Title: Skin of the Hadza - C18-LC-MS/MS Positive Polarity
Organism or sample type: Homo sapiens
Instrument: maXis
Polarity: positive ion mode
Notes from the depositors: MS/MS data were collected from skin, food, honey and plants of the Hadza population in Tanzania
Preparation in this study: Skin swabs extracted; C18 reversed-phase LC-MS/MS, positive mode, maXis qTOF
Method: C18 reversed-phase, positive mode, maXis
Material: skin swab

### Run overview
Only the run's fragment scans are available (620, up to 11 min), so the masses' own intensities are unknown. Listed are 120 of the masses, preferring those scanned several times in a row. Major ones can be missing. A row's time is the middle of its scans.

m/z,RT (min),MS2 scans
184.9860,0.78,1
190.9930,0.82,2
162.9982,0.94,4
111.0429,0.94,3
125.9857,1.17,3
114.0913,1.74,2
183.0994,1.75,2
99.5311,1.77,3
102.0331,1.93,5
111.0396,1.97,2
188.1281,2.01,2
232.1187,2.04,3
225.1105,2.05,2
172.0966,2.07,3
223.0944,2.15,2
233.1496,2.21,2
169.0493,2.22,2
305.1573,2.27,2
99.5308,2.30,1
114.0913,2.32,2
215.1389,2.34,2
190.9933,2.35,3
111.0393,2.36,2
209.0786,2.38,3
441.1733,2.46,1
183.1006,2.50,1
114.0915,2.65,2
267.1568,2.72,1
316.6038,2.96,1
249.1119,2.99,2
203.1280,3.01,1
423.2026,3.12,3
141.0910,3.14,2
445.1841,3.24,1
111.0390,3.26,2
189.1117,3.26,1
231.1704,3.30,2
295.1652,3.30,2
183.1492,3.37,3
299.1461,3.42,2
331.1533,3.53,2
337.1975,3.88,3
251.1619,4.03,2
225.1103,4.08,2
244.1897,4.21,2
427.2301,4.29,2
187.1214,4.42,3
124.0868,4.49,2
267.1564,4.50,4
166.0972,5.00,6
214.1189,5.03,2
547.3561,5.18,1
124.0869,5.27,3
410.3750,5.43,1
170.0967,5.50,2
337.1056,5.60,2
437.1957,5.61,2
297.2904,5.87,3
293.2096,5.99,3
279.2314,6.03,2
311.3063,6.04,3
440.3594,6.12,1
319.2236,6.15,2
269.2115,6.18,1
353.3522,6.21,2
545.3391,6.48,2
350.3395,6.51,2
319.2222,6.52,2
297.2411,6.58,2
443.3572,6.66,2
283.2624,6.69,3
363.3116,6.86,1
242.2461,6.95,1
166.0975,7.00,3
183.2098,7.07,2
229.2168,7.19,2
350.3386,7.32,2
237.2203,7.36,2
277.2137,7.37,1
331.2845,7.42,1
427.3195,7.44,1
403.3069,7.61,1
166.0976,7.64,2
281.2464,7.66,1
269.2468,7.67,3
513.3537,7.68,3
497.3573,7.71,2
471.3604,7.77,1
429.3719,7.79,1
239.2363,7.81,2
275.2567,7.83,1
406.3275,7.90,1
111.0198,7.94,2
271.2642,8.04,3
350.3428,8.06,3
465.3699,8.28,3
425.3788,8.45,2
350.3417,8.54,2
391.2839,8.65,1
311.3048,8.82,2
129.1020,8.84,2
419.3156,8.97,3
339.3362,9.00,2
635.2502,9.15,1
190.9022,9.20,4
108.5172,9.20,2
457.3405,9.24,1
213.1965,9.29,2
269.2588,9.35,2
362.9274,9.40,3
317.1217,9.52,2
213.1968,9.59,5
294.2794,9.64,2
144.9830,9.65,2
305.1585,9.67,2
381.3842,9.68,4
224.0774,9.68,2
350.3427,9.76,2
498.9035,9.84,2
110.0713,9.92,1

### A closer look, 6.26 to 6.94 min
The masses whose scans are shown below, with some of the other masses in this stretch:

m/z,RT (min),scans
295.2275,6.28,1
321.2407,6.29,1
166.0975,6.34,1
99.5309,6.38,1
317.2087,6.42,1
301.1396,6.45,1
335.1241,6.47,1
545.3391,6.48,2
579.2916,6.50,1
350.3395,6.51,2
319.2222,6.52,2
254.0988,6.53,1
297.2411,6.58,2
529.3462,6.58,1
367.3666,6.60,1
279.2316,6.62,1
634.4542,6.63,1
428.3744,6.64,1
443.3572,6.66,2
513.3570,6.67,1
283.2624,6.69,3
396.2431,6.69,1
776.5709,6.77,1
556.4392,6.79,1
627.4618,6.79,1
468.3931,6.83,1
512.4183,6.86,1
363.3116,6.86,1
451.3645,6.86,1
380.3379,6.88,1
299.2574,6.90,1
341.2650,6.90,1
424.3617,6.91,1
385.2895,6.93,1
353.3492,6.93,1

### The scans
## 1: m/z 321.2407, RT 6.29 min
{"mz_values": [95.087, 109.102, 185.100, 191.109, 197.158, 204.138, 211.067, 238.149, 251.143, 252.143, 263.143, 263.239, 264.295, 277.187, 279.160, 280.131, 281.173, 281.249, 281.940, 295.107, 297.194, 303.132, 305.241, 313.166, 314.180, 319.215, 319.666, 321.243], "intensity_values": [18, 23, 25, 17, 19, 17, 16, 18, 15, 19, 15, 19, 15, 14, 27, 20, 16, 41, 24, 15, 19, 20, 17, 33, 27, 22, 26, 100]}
By mass alone: 109.102 C8H13+, 95.087 C7H11+.

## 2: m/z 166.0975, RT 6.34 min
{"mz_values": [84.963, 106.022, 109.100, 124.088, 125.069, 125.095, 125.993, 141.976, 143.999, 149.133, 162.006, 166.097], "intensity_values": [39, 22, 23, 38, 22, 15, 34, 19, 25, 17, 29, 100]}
Tentative composition C8H12N3O+. This scan alone may not settle the call.

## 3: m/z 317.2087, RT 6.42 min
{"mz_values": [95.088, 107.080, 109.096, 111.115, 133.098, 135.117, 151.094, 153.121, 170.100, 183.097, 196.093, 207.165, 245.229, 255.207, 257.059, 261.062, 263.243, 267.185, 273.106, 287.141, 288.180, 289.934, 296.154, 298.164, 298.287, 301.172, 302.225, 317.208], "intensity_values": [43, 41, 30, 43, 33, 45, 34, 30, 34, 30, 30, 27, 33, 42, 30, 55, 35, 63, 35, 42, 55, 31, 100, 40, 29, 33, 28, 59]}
By mass alone: 135.117 C10H15+, 107.080 C3H11N2O2+.

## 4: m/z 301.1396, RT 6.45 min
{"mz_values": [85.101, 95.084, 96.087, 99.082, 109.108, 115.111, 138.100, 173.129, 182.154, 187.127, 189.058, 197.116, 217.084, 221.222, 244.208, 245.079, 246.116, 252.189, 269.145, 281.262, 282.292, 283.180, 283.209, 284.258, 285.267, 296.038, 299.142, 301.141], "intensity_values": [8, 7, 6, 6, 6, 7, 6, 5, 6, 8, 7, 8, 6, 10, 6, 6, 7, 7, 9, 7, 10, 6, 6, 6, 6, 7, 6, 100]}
Tentative composition C16H22NaO4+. This ion alone may not settle the call.

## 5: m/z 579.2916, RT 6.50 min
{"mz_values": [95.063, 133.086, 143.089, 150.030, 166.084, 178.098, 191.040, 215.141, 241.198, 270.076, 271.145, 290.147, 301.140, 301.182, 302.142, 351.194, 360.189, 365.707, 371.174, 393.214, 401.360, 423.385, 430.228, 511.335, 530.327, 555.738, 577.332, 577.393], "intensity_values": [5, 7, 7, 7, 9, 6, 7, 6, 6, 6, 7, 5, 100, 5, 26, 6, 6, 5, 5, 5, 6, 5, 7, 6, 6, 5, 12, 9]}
Tentative composition C32H44NaO8+. This ion alone may not settle the call. Confidence 0.66.

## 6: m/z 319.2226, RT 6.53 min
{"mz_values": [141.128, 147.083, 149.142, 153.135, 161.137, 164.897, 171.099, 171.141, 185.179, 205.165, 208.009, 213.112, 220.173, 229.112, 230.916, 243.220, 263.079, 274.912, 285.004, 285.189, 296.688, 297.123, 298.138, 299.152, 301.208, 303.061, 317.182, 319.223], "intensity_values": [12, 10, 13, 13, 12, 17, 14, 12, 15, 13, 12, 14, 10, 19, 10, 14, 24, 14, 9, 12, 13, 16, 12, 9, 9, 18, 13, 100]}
Tentative composition C18H32NaO3+. This ion alone may not settle the call. Some main peaks are unassigned, so the spectrum may be mixed.

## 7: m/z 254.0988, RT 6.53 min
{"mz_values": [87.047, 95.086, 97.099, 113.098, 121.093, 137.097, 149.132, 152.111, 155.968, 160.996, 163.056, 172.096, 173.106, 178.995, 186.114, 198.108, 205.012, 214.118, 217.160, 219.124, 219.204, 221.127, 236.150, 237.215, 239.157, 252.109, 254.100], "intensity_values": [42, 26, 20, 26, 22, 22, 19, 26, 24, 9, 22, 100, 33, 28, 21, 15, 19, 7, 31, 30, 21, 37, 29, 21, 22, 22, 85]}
By mass alone: 113.098 C7H13O+, 95.086 C7H11+.

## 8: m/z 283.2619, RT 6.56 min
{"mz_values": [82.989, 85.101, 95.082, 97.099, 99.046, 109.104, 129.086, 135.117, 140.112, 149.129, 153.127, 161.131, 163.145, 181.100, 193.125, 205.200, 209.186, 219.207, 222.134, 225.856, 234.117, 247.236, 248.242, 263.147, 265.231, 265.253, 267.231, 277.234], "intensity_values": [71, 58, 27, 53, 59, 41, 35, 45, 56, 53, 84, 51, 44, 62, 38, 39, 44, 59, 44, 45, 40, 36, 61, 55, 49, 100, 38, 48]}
Neutral losses: H2O to 265.253. Tentative composition C18H35O2+. Some main peaks are unassigned, so the spectrum may be mixed.

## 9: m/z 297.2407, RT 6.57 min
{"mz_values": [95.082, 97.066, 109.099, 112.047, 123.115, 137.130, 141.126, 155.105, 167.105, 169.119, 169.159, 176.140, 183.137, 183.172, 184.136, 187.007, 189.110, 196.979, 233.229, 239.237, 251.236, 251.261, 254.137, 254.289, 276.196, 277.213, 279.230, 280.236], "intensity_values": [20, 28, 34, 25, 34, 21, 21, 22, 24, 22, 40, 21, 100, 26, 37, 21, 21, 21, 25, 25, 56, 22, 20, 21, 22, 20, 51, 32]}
Neutral losses: H2O to 279.230, CH2O2 to 251.236. Ion formula C18H33O3+; adduct and structure open. This scan alone may not settle the call. Some main peaks are unassigned, so the spectrum may be mixed.

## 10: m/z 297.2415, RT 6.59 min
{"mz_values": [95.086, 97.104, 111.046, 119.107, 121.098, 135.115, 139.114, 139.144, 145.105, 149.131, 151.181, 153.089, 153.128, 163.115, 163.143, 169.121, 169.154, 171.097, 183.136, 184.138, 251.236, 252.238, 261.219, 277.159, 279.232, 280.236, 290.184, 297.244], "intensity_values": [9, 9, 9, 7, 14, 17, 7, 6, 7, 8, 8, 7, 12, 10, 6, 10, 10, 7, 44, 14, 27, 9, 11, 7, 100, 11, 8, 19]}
Neutral losses: H2O to 279.232, 2 H2O to 261.219, CH2O2 to 251.236. C18H33O3+; most likely C18H32O3 as [M+H]+. No structure assigned. Confidence 0.80.

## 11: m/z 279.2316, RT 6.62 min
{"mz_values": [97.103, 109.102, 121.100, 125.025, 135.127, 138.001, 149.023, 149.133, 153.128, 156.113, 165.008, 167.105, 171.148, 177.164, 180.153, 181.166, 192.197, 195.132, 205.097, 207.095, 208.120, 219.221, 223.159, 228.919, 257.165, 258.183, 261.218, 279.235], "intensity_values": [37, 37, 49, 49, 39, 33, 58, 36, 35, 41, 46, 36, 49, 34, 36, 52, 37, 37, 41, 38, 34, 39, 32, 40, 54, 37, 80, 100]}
Tentative composition C18H31O2+. This ion alone may not settle the call. Some main peaks are unassigned, so the spectrum may be mixed.

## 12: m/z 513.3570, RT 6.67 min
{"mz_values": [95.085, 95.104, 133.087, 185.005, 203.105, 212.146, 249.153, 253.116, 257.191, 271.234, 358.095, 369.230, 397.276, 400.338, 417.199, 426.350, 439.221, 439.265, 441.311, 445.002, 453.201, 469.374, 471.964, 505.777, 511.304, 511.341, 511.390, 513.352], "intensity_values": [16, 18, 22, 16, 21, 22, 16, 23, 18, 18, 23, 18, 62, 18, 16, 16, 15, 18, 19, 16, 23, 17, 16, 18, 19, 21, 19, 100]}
Tentative composition C30H50NaO5+. Some main peaks are unassigned, so the spectrum may be mixed.

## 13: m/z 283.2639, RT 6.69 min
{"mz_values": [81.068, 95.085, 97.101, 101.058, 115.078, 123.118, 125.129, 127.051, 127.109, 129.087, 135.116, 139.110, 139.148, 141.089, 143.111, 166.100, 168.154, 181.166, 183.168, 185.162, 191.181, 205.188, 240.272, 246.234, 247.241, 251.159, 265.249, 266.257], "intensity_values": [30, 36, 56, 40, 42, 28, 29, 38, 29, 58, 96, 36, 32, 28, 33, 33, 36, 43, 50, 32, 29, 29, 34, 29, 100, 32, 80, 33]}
Neutral losses: 2 H2O to 247.241. By mass alone: 139.148 C10H19+, 123.118 C9H15+, 97.101 C7H13+.

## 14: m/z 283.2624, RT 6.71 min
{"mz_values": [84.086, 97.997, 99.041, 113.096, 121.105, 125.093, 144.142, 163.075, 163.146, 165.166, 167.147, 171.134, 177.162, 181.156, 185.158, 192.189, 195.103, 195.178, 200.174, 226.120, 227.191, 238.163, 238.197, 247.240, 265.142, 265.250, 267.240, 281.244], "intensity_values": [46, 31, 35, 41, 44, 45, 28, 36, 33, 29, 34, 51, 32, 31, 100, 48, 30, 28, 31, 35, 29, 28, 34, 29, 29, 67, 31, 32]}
Neutral losses: 2 H2O to 247.240. Ion formula C18H35O2+; adduct and structure open. This scan alone may not settle the call. Some main peaks are unassigned, so the spectrum may be mixed.

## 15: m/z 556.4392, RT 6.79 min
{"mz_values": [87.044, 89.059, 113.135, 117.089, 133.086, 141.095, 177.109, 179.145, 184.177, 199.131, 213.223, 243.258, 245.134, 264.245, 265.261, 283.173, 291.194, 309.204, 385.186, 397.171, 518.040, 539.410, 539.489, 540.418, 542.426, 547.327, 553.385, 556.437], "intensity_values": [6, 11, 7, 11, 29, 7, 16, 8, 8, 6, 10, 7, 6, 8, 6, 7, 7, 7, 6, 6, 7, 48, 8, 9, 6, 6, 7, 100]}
Neutral losses: NH3 to 539.410. By mass alone: 89.059 C4H9O2+, 87.044 C4H7O2+.

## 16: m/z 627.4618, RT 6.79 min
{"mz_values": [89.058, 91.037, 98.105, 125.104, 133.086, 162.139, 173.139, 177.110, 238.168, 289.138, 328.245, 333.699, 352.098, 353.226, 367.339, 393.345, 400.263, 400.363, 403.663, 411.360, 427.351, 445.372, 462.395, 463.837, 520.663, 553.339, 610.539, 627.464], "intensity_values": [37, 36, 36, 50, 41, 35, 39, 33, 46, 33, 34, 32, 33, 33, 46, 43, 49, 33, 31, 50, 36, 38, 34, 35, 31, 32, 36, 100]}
Tentative composition C34H63N2O8+. The call may need more than this one scan.

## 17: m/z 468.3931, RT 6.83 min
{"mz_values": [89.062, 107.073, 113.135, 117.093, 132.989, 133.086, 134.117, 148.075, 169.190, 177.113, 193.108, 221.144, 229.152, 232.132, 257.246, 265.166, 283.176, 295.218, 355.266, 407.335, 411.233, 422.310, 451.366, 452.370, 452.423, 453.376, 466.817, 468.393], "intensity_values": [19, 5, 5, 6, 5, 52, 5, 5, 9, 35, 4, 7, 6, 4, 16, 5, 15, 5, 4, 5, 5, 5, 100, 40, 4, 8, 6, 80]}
Neutral losses: NH3 to 451.366. [M+NH4]+ of C24H50O7; a weak lead is Hexaethylene glycol monododecyl ether, CCCCCCCCCCCCOCCOCCOCCOCCOCCOCCO or something close to it. Confidence 0.67. Class: Organooxygen compounds.

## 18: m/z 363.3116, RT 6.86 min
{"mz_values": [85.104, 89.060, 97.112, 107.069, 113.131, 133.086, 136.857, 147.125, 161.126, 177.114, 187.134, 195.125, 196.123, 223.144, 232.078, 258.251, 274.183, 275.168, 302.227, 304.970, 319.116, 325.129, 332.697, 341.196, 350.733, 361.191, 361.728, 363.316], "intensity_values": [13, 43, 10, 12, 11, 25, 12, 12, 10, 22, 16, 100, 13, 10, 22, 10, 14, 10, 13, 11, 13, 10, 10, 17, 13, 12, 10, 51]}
By mass alone: 147.125 C5H15N4O+, 89.060 C4H9O2+. Tentative formulas, best first: C20H43O5+, score 0.20.

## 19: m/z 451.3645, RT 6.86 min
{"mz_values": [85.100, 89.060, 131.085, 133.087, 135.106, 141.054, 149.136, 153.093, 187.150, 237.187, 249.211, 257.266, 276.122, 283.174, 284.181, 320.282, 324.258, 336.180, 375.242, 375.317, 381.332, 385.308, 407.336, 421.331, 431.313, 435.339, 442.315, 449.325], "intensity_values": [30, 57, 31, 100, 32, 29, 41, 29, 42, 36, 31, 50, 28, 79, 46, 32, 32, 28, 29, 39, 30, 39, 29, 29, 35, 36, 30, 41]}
Appears at about the same time as scan 17, and together they fit one molecule, C24H50O7, as [M+NH4]+ there and [M+H]+ here. Without that clue: By mass alone: 89.060 C4H9O2+, 85.100 C6H13+.

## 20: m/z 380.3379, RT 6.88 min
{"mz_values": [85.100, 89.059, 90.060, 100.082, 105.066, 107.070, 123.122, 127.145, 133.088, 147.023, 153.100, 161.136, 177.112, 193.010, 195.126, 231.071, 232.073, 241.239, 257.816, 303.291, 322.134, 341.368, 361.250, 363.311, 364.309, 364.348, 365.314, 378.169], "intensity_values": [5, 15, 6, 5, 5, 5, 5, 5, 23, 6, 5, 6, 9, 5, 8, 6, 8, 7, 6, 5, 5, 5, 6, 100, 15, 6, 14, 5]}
Neutral losses: NH3 to 363.311. Likely 3,6,9,12-Tetraoxatetracosan-1-ol, CCCCCCCCCCCCOCCOCCOCCOCCO or a close isomer (C20H42O5, [M+NH4]+). Confidence 0.83.

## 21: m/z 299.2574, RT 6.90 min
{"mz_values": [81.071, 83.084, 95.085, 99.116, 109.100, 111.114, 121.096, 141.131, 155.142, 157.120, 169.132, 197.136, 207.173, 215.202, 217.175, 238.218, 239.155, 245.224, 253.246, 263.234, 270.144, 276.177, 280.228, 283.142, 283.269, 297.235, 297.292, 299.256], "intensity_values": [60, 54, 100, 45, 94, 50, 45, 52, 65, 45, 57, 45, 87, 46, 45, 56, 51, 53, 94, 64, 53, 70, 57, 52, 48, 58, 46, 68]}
Neutral losses: 2 H2O to 263.234, 3 H2O to 245.224. Tentative composition C18H35O3+. Some main peaks are unassigned, so the spectrum may be mixed.

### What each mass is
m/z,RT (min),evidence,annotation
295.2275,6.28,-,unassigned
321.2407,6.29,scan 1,unassigned
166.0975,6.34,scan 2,tentatively C8H12N3O+
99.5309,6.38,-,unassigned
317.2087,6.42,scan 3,unassigned
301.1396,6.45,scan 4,tentatively C16H22NaO4+
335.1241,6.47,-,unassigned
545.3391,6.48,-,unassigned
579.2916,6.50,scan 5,tentatively C32H44NaO8+
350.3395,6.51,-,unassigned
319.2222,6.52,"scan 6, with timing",probably [M+Na]+ of the molecule that gives 297.2411 (C18H32O3)
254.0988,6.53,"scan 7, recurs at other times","unassigned (perhaps background, or a peak's tail)"
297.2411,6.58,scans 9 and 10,probably C18H32O3 [M+H]+
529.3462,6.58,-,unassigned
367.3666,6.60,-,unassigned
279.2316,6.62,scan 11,tentatively C18H31O2+ (the spectrum may be mixed)
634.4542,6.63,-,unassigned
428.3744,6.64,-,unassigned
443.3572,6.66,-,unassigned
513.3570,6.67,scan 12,tentatively C30H50NaO5+ (the spectrum may be mixed)
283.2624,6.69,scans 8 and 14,tentatively C18H35O2+ (the spectrum may be mixed)
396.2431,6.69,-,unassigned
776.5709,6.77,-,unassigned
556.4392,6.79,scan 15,unassigned
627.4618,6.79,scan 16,tentatively C34H63N2O8+
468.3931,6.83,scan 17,"tentatively Hexaethylene glycol monododecyl ether or an isomer, C24H50O7 [M+NH4]+, usually a lab contaminant"
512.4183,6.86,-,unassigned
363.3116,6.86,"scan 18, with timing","probably [M+H]+ of the molecule that gives 380.3379 (likely 3,6,9,12-Tetraoxatetracosan-1-ol or an isomer), usually a lab contaminant"
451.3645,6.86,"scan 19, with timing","probably [M+H]+ of the molecule that gives 468.3931 (tentatively Hexaethylene glycol monododecyl ether or an isomer), usually a lab contaminant"
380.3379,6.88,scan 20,"likely 3,6,9,12-Tetraoxatetracosan-1-ol or an isomer, C20H42O5 [M+NH4]+, usually a lab contaminant"
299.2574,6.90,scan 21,tentatively C18H35O3+ (the spectrum may be mixed)
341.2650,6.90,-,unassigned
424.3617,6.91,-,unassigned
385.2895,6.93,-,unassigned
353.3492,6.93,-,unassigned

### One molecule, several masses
- At 6.58 min, 2 masses probably come from one molecule, C18H32O3: 297.2411 [M+H]+ and 319.2222 [M+Na]+.
- At 6.83 min, 2 masses probably come from one molecule, tentatively Hexaethylene glycol monododecyl ether or an isomer (C24H50O7), usually a lab contaminant: 468.3931 [M+NH4]+ and 451.3645 [M+H]+.
- At 6.88 min, 2 masses probably come from one molecule, likely 3,6,9,12-Tetraoxatetracosan-1-ol or an isomer (C20H42O5), usually a lab contaminant: 380.3379 [M+NH4]+ and 363.3116 [M+H]+.